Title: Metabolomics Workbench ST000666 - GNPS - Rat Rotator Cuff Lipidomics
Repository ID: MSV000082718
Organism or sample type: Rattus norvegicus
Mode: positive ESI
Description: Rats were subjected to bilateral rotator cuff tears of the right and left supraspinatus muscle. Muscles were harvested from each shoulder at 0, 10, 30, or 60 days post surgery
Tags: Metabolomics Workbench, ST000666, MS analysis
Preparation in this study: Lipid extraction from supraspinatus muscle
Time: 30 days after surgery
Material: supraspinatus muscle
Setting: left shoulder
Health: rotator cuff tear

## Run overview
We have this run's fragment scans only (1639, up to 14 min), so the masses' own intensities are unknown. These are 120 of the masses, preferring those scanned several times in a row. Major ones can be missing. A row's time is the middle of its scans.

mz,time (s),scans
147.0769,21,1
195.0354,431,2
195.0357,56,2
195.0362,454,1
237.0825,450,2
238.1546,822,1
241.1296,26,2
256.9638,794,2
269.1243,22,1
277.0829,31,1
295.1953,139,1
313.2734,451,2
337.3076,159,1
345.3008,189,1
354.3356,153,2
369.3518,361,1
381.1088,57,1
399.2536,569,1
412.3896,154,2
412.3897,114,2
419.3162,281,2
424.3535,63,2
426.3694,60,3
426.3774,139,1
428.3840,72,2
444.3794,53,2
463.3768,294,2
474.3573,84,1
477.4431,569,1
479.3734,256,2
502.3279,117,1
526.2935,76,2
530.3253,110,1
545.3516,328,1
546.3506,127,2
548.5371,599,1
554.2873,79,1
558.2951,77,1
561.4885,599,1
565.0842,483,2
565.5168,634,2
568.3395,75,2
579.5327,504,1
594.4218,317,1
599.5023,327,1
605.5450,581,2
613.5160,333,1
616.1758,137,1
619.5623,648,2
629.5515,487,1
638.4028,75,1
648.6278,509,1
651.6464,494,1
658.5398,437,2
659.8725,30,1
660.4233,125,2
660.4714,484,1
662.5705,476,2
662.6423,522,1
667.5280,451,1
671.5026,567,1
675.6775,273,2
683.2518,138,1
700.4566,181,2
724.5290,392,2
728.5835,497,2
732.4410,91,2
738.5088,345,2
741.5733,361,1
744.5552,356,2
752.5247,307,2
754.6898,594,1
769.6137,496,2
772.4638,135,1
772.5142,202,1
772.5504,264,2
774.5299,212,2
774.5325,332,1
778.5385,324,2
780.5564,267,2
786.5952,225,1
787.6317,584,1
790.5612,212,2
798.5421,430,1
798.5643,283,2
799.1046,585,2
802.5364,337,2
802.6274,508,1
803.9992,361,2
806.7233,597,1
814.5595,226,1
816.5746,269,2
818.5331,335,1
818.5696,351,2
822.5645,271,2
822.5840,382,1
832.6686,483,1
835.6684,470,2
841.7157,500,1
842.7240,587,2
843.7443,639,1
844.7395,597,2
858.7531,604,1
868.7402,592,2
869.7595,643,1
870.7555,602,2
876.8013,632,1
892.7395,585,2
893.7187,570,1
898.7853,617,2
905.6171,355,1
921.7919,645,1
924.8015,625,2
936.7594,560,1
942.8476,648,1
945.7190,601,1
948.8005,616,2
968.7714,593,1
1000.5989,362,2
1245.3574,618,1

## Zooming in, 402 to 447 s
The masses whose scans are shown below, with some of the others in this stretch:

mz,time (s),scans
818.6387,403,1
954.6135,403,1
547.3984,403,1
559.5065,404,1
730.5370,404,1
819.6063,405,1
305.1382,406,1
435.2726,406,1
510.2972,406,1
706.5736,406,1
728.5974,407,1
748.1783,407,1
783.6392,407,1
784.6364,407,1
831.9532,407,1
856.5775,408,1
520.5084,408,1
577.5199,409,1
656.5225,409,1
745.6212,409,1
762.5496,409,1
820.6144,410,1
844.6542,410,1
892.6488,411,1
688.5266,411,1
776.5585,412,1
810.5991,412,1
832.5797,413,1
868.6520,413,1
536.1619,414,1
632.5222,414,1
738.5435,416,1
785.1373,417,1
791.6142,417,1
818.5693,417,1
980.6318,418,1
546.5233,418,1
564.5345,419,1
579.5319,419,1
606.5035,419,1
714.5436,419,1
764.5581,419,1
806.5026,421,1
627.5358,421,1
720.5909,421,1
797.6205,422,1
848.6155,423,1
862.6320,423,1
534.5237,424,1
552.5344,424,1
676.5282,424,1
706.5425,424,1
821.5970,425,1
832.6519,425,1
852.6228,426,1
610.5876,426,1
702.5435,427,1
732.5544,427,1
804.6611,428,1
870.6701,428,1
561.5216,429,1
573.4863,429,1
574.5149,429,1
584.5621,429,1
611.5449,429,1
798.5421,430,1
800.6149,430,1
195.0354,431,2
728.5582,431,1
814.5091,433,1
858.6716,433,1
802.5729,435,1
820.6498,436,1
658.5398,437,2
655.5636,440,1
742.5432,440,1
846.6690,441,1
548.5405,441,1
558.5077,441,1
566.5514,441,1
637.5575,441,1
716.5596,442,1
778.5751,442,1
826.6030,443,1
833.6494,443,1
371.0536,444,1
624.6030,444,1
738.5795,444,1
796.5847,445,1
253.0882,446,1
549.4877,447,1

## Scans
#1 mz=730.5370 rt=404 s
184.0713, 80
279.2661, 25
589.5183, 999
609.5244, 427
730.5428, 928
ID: Ion formula C40H77NO8P+; adduct and structure open. Estimated probability 0.93.
Assigned peaks: m/z 730.5428 C40H77NO8P+ precursor | m/z 589.5183 C38H69O4+

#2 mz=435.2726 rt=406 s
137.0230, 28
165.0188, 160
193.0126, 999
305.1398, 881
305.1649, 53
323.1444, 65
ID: C25H39O6+; most likely C25H38O6 as [M+H]+. No structure assigned. Estimated probability 0.93. Likely class: Benzene and substituted derivatives.
Assigned peaks: m/z 305.1398 C17H21O5+ | m/z 193.0126 C9H5O5+ | m/z 165.0188 C8H5O4+
Structure candidates for C25H38O6 [M+H]+, most likely first: 2,5-bis(octoxycarbonyl)benzoic acid, CCCCCCCCOC(=O)c1ccc(C(=O)OCCCCCCCC)c(C(=O)O)c1: 10% | 2,5-bis(2-ethylhexoxycarbonyl)benzoic acid, CCCCC(CC)COC(=O)c1ccc(C(=O)OCC(CC)CCCC)c(C(=O)O)c1: 9% | 2,4-Di-(2-ethylhexyl) trimellitate, CCCCC(CC)COC(=O)c1ccc(C(=O)O)c(C(=O)OCC(CC)CCCC)c1: 6% | 3,4-bis(2-ethylhexoxycarbonyl)benzoic acid, CCCCC(CC)COC(=O)c1ccc(C(=O)O)cc1C(=O)OCC(CC)CCCC: 3% | not listed: 72%

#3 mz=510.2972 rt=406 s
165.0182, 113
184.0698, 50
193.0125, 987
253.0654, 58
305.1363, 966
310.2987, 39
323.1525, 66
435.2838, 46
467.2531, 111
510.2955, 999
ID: Tentative formulas, best first: C29H40N3O5+, score 0.10. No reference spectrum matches.

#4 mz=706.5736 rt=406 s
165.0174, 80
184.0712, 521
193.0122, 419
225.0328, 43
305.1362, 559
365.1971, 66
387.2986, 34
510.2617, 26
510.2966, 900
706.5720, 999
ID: Ion formula probably C39H81NO7P+. A better scan would help confirm this.

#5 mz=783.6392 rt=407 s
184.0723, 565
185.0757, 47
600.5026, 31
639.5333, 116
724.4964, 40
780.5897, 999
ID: SM 40:3;O2, C45H87N2O6P, [M+H]+; sphingomyelin by its class-specific fragments.

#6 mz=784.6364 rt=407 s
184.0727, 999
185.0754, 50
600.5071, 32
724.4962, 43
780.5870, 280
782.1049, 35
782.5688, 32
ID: Tentatively the lipid SM 40:3;O2 (C45H87N2O6P, [M+H]+). The selected precursor is its M+1 isotope peak. Estimated probability 0.53.

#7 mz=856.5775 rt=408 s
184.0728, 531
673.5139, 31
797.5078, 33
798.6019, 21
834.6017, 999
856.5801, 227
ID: Ion formula probably C48H84NNaO8P+. A better scan would help confirm this. Some main peaks are unassigned, so the spectrum may be mixed.

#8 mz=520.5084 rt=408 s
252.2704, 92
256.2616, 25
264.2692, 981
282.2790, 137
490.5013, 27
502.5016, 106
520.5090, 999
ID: Ion formula C34H66NO2+; adduct and structure open. Estimated probability 1.00.
Assigned peaks: m/z 520.5090 C34H66NO2+ precursor | m/z 282.2790 C18H36NO+ | m/z 264.2692 C18H34N+

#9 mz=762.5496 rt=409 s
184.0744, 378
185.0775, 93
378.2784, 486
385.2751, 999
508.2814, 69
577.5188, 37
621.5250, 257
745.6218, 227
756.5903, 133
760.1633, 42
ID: Ion formula C44H77NO7P+; adduct and structure open. Estimated probability 1.00. Likely class: Glycerophospholipids.
Assigned peaks: m/z 621.5250 C42H69O3+ | m/z 508.2814 C27H43NO6P+ | m/z 385.2751 C25H37O3+

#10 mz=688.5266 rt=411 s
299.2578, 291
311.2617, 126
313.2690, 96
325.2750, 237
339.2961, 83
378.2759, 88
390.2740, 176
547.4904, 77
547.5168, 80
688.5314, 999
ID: C38H75NO7P+; most likely C38H74NO7P as [M+H]+. No structure assigned. Estimated probability 0.97. Likely class: Glycerophospholipids.
Assigned peaks: m/z 688.5314 C38H75NO7P+ precursor | m/z 378.2759 C19H41NO4P+ | m/z 325.2750 C20H37O3+ | m/z 311.2617 C22H33N+• | m/z 299.2578 C18H35O3+

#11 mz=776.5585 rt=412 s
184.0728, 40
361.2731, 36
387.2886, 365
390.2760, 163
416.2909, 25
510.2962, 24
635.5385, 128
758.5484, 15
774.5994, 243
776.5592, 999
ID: Ion formula C45H79NO7P+; adduct and structure open. Estimated probability 0.99. Likely class: Glycerophospholipids.
Assigned peaks: m/z 776.5592 C45H79NO7P+ precursor | m/z 758.5484 C45H77NO6P+ loss of H2O | m/z 510.2962 C27H45NO6P+ | m/z 416.2909 C22H43NO4P+ | m/z 390.2760 C20H41NO4P+ | m/z 387.2886 C25H39O3+ | m/z 361.2731 C23H37O3+

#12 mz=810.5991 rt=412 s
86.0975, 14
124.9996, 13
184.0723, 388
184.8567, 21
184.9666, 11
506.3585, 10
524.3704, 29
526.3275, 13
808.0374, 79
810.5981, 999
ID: [M+H]+ of PC 38:4, C46H84NO8P (rule-based lipid annotation).
Assigned peaks: m/z 810.5981 C46H85NO8P+ precursor | m/z 524.3704 C26H55NO7P+

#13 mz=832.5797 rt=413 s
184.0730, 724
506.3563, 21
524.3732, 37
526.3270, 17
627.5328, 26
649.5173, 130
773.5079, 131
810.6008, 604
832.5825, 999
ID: Elutes with scan 12, and the two masses fit one molecule, C46H84NO8P, as [M+H]+ there and [M+Na]+ here. That would make the ion C46H84NNaO8P+.
Assigned peaks: m/z 832.5825 C46H84NNaO8P+ precursor | m/z 773.5079 C43H75NaO8P+ loss of C3H9N

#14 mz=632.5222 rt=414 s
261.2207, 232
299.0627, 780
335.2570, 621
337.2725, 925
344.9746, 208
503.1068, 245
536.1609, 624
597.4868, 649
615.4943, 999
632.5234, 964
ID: diacylglycerol; DG 18:2_18:3; C39H66O5; [M+NH4]+.
Assigned peaks: m/z 632.5234 C39H70NO5+ precursor | m/z 597.4868 C39H65O4+ loss of H2O + NH3 | m/z 337.2725 C21H37O3+ | m/z 335.2570 C21H35O3+ | m/z 261.2207 C18H29O+

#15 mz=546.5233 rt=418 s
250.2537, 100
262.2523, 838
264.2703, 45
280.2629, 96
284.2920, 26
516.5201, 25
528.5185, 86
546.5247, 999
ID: Ion formula C36H68NO2+; adduct and structure open. Estimated probability 1.00.
Assigned peaks: m/z 546.5247 C36H68NO2+ precursor | m/z 280.2629 C18H34NO+ | m/z 262.2523 C18H32N+ | m/z 250.2537 C17H32N+

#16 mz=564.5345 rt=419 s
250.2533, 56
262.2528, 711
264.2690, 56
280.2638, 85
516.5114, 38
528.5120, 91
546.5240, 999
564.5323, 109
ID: Tentatively the lipid Cer 36:2;O2 (C36H69NO3, [M+H]+). Estimated probability 0.58.
Assigned peaks: m/z 564.5323 C36H70NO3+ precursor | m/z 546.5240 C36H68NO2+ loss of H2O | m/z 528.5120 C36H66NO+ loss of 2 H2O | m/z 280.2638 C18H34NO+ | m/z 264.2690 C18H34N+ | m/z 262.2528 C18H32N+ | m/z 250.2533 C17H32N+

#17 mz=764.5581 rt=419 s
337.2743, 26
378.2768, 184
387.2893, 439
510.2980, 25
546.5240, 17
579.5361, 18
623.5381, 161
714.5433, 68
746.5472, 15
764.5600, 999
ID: C44H79NO7P+; most likely C44H78NO7P as [M+H]+. No structure assigned. Estimated probability 0.97.
Assigned peaks: m/z 764.5600 C44H79NO7P+ precursor | m/z 714.5433 C40H77NO7P+ loss of C4H2 | m/z 579.5361 C37H71O4+ | m/z 510.2980 C27H45NO6P+ | m/z 387.2893 C25H39O3+ | m/z 378.2768 C19H41NO4P+ | m/z 337.2743 C21H37O3+

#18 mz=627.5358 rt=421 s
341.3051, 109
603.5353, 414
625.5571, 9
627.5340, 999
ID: Ion formula probably C41H71O4+.

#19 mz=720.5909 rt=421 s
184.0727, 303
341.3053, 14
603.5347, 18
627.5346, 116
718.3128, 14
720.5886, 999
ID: Level 3: PC O-32:0 | C40H82NO7P | [M+H]+. Sum composition; the individual chains are not resolved.
Assigned peaks: m/z 720.5886 C40H83NO7P+ precursor | m/z 603.5347 C39H71O4+ | m/z 341.3053 C21H41O3+

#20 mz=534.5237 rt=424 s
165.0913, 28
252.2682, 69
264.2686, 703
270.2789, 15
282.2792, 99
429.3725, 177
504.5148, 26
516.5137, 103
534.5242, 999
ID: Ion formula C35H68NO2+; adduct and structure open. Estimated probability 1.00.
Assigned peaks: m/z 534.5242 C35H68NO2+ precursor | m/z 516.5137 C35H66NO+ loss of H2O | m/z 282.2792 C18H36NO+ | m/z 264.2686 C18H34N+ | m/z 252.2682 C17H34N+

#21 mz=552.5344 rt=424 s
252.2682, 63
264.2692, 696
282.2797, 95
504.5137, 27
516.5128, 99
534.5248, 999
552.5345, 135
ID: ceramide; Cer 18:1;O2/17:0; C35H69NO3; [M+H]+.
Assigned peaks: m/z 552.5345 C35H70NO3+ precursor | m/z 534.5248 C35H68NO2+ loss of H2O | m/z 516.5128 C35H66NO+ loss of 2 H2O | m/z 282.2797 C18H36NO+ | m/z 264.2692 C18H34N+ | m/z 252.2682 C17H34N+

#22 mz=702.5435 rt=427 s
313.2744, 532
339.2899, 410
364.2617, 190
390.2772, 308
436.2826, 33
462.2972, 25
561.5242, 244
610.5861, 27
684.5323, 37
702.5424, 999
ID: Ion formula C39H77NO7P+; adduct and structure open. Estimated probability 1.00.
Assigned peaks: m/z 702.5424 C39H77NO7P+ precursor | m/z 684.5323 C39H75NO6P+ loss of H2O | m/z 561.5242 C37H69O3+ | m/z 462.2972 C23H45NO6P+ | m/z 436.2826 C21H43NO6P+ | m/z 390.2772 C20H41NO4P+ | m/z 339.2899 C21H39O3+ | m/z 313.2744 C19H37O3+

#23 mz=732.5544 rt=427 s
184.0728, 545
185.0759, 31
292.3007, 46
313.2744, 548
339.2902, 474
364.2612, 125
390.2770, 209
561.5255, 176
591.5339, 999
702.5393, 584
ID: Ion formula C40H79NO8P+; adduct and structure open. Estimated probability 0.97.
Assigned peaks: m/z 702.5393 C39H77NO7P+ loss of CH2O | m/z 591.5339 C38H71O4+ | m/z 561.5255 C37H69O3+ | m/z 364.2612 C18H39NO4P+ | m/z 339.2902 C21H39O3+ | m/z 313.2744 C19H37O3+ | m/z 292.3007 C20H38N+

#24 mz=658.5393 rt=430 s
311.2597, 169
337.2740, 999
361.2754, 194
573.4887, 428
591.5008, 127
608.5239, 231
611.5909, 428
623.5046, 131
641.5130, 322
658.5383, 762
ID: Ion formula C41H72NO5+; adduct and structure open. Estimated probability 0.97.
Assigned peaks: m/z 658.5383 C41H72NO5+ precursor | m/z 641.5130 C41H69O5+ loss of NH3 | m/z 623.5046 C41H67O4+ loss of H2O + NH3 | m/z 608.5239 C37H70NO5+ loss of C4H2 | m/z 573.4887 C37H65O4+ loss of C4H7NO | m/z 361.2754 C23H37O3+ | m/z 337.2740 C21H37O3+ | m/z 311.2597 C19H35O3+

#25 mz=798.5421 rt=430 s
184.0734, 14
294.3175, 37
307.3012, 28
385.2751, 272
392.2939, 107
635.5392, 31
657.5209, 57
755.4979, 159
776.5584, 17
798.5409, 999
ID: Ion formula probably C47H77NO7P+. Estimated probability 0.78.
Assigned peaks: m/z 798.5409 C47H77NO7P+ precursor | m/z 755.4979 C45H72O7P+ loss of C2H5N | m/z 635.5392 C43H71O3+ | m/z 385.2751 C25H37O3+ | m/z 307.3012 C21H39O+

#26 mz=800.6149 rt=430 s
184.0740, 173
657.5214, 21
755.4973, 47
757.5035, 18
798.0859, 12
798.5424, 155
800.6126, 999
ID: Ion formula probably C45H87NO8P+.

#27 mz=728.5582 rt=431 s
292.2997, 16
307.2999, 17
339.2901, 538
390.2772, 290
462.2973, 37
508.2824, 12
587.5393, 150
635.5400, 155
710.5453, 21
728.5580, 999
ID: Tentatively the lipid PE O-36:3 (C41H78NO7P, [M+H]+). Estimated probability 0.55.
Assigned peaks: m/z 728.5580 C41H79NO7P+ precursor | m/z 587.5393 C39H71O3+ | m/z 462.2973 C23H45NO6P+ | m/z 339.2901 C21H39O3+

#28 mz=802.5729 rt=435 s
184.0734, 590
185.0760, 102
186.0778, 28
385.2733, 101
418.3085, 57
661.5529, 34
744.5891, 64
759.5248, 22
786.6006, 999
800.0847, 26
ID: Ion formula C47H81NO7P+; adduct and structure open. A better scan would help confirm this.

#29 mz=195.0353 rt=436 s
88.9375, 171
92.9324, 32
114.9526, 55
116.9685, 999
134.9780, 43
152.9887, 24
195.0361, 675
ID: Reads as inorganic or metal-containing ion. Estimated probability 0.80.

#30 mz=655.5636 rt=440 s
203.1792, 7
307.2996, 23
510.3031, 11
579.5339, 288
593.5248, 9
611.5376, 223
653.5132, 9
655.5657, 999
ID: Reads as inorganic or metal-containing ion. Estimated probability 0.65.

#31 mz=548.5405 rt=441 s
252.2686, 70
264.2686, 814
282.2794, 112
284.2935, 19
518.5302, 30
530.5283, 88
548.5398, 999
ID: Ion formula C36H70NO2+; adduct and structure open. Estimated probability 1.00.
Assigned peaks: m/z 548.5398 C36H70NO2+ precursor | m/z 530.5283 C36H68NO+ loss of H2O | m/z 282.2794 C18H36NO+ | m/z 264.2686 C18H34N+ | m/z 252.2686 C17H34N+

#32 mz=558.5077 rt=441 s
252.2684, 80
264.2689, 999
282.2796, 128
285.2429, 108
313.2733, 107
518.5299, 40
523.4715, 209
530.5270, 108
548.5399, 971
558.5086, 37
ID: Ion formula probably C33H68NO5+. Estimated probability 0.89. Likely class: Glycerolipids. A better scan would help confirm this.
Assigned peaks: m/z 558.5086 C33H68NO5+ precursor | m/z 523.4715 C33H63O4+ loss of H2O + NH3 | m/z 313.2733 C19H37O3+ | m/z 285.2429 C17H33O3+ | m/z 282.2796 C18H36NO+ | m/z 264.2689 C18H34N+ | m/z 252.2684 C17H34N+

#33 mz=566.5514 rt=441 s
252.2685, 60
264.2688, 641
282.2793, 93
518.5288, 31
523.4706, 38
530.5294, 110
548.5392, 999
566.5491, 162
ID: [M+H]+ of Cer 18:1;O2/18:0, C36H71NO3 (rule-based lipid annotation). Double-bond positions are not determined.
Assigned peaks: m/z 566.5491 C36H72NO3+ precursor | m/z 548.5392 C36H70NO2+ loss of H2O | m/z 530.5294 C36H68NO+ loss of 2 H2O | m/z 282.2793 C18H36NO+ | m/z 264.2688 C18H34N+ | m/z 252.2685 C17H34N+

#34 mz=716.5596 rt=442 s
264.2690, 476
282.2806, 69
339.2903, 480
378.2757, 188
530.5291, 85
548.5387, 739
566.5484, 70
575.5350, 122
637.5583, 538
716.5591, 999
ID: Ion formula probably C40H79NO7P+. Estimated probability 0.58.
Assigned peaks: m/z 716.5591 C40H79NO7P+ precursor | m/z 566.5484 C36H72NO3+ | m/z 548.5387 C36H70NO2+ | m/z 530.5291 C36H68NO+ | m/z 378.2757 C19H41NO4P+ | m/z 339.2903 C21H39O3+ | m/z 282.2806 C18H36NO+ | m/z 264.2690 C18H34N+

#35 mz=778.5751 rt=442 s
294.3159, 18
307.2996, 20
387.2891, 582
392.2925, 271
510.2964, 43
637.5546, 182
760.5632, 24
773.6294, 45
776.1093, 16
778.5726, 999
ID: Tentatively the lipid PE O-40:6 (C45H80NO7P, [M+H]+). Estimated probability 0.55.
Assigned peaks: m/z 778.5726 C45H81NO7P+ precursor | m/z 760.5632 C45H79NO6P+ loss of H2O | m/z 637.5546 C43H73O3+ | m/z 510.2964 C27H45NO6P+ | m/z 392.2925 C20H43NO4P+ | m/z 387.2891 C25H39O3+

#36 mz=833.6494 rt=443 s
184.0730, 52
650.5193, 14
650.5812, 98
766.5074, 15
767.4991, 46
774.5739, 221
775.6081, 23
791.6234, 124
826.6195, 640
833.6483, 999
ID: Ion formula probably C47H91N2NaO6P+. A better scan would help confirm this.

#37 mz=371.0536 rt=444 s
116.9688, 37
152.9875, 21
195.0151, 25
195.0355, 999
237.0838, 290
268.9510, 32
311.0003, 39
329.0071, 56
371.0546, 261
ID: Reads as metal adduct ion. A better scan would help confirm this. Estimated probability 0.76.

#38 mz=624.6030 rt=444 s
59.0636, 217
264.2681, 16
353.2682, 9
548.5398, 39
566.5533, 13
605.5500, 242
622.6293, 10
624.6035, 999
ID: Reads as inorganic or metal-containing ion. A better scan would help confirm this. Estimated probability 0.78.

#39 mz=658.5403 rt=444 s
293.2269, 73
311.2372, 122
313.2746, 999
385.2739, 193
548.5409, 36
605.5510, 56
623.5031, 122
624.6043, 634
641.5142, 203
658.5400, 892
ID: Lipid: DG 16:0_22:6 (C41H68O5, [M+NH4]+). Double-bond positions are not determined.
Assigned peaks: m/z 658.5400 C41H72NO5+ precursor | m/z 641.5142 C41H69O5+ loss of NH3 | m/z 623.5031 C41H67O4+ loss of H2O + NH3 | m/z 385.2739 C25H37O3+ | m/z 313.2746 C19H37O3+ | m/z 311.2372 C22H31O+ | m/z 293.2269 C22H29+

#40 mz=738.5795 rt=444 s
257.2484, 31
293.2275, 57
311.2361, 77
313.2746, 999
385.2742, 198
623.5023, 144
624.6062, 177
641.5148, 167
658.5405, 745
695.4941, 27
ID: Tentative formulas, best first: C43H81NO6P+, score 0.66. Under C43H81NO6P+: fragments: 385.2742 C25H37O3+, 313.2746 C19H37O3+, 293.2275 C22H29+. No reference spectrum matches.

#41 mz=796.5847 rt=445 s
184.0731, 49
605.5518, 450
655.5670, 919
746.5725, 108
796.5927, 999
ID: Formula only (level 4): ion C45H83NO8P+; adduct uncertain.
Assigned peaks: m/z 796.5927 C45H83NO8P+ precursor | m/z 746.5725 C41H81NO8P+ loss of C4H2 | m/z 655.5670 C43H75O4+ | m/z 605.5518 C39H73O4+

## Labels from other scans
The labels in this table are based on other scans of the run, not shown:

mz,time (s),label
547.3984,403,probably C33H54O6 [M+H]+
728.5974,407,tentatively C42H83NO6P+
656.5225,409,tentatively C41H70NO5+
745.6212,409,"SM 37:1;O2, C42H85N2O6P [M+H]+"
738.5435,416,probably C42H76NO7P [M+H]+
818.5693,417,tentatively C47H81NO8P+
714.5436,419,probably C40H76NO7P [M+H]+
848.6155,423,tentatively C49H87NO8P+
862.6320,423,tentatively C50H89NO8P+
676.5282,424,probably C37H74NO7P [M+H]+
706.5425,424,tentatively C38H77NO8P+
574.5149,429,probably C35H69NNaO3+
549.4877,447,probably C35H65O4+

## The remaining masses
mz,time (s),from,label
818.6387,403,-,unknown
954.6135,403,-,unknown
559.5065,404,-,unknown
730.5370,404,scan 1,C40H77NO8P+
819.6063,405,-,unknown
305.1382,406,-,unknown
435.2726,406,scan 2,probably C25H38O6 [M+H]+
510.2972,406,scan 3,unknown
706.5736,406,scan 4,tentatively C39H81NO7P+
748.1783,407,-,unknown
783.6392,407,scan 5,"SM 40:3;O2, C45H87N2O6P [M+H]+"
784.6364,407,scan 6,perhaps an isotope peak of C45H88N2O6P+
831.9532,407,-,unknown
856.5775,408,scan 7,tentatively C48H84NNaO8P+ (the spectrum may be mixed)
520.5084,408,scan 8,C34H66NO2+
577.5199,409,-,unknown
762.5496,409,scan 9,C44H77NO7P+
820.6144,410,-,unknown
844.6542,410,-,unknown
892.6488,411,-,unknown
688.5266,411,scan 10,probably C38H74NO7P [M+H]+
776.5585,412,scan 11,C45H79NO7P+
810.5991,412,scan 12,"PC 38:4, C46H84NO8P [M+H]+"
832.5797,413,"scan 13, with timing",probably [M+Na]+ of the molecule that gives 810.5991 (PC 38:4)
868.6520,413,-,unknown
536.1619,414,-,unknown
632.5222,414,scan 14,"DG 18:2_18:3, C39H66O5 [M+NH4]+"
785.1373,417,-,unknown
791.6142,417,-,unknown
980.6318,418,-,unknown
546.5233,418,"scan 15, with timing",probably [M+H-H2O]+ of the molecule that gives 564.5345 (tentatively Cer 36:2;O2)
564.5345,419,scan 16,"tentatively Cer 36:2;O2, C36H69NO3 [M+H]+"
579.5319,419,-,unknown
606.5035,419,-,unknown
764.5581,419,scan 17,probably C44H78NO7P [M+H]+
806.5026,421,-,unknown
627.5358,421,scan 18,tentatively C41H71O4+
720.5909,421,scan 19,"PC O-32:0, C40H82NO7P [M+H]+"
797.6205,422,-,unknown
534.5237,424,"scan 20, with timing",probably [M+H-H2O]+ of the molecule that gives 552.5344 (Cer 18:1;O2/17:0)
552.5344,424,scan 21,"Cer 18:1;O2/17:0, C35H69NO3 [M+H]+"
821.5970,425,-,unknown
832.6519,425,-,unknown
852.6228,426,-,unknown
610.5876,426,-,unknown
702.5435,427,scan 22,C39H77NO7P+
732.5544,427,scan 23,C40H79NO8P+
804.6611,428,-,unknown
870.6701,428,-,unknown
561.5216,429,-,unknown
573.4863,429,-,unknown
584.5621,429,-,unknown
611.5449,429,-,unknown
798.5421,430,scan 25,tentatively C47H77NO7P+
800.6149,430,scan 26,tentatively C45H87NO8P+
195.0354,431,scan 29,probably an inorganic or metal-containing ion
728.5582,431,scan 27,"tentatively PE O-36:3, C41H78NO7P [M+H]+"
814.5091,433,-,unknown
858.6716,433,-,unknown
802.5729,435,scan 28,probably C47H81NO7P+
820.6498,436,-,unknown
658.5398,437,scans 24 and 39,"DG 16:0_22:6, C41H68O5 [M+NH4]+"
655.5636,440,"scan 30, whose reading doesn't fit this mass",unknown
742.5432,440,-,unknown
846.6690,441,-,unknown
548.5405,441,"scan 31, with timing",probably [M+H-H2O]+ of the molecule that gives 566.5514 (Cer 18:1;O2/18:0)
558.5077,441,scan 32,tentatively C33H68NO5+
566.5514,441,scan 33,"Cer 18:1;O2/18:0, C36H71NO3 [M+H]+"
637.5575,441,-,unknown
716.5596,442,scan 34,tentatively C40H79NO7P+
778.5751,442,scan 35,"tentatively PE O-40:6, C45H80NO7P [M+H]+"
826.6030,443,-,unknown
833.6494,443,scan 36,tentatively C47H91N2NaO6P+
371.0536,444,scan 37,probably a metal adduct ion
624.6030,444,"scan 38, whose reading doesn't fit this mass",unknown
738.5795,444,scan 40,unknown
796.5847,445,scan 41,C45H83NO8P+
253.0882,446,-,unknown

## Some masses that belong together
- At 412 s, 2 masses probably come from one molecule, PC 38:4 (C46H84NO8P): 810.5991 [M+H]+ and 832.5797 [M+Na]+.
- At 419 s, 2 masses probably come from one molecule, tentatively Cer 36:2;O2 (C36H69NO3): 564.5345 [M+H]+ and 546.5233 [M+H-H2O]+.
- At 424 s, 2 masses probably come from one molecule, Cer 18:1;O2/17:0 (C35H69NO3): 552.5344 [M+H]+ and 534.5237 [M+H-H2O]+.
- At 441 s, 2 masses probably come from one molecule, Cer 18:1;O2/18:0 (C36H71NO3): 566.5514 [M+H]+ and 548.5405 [M+H-H2O]+.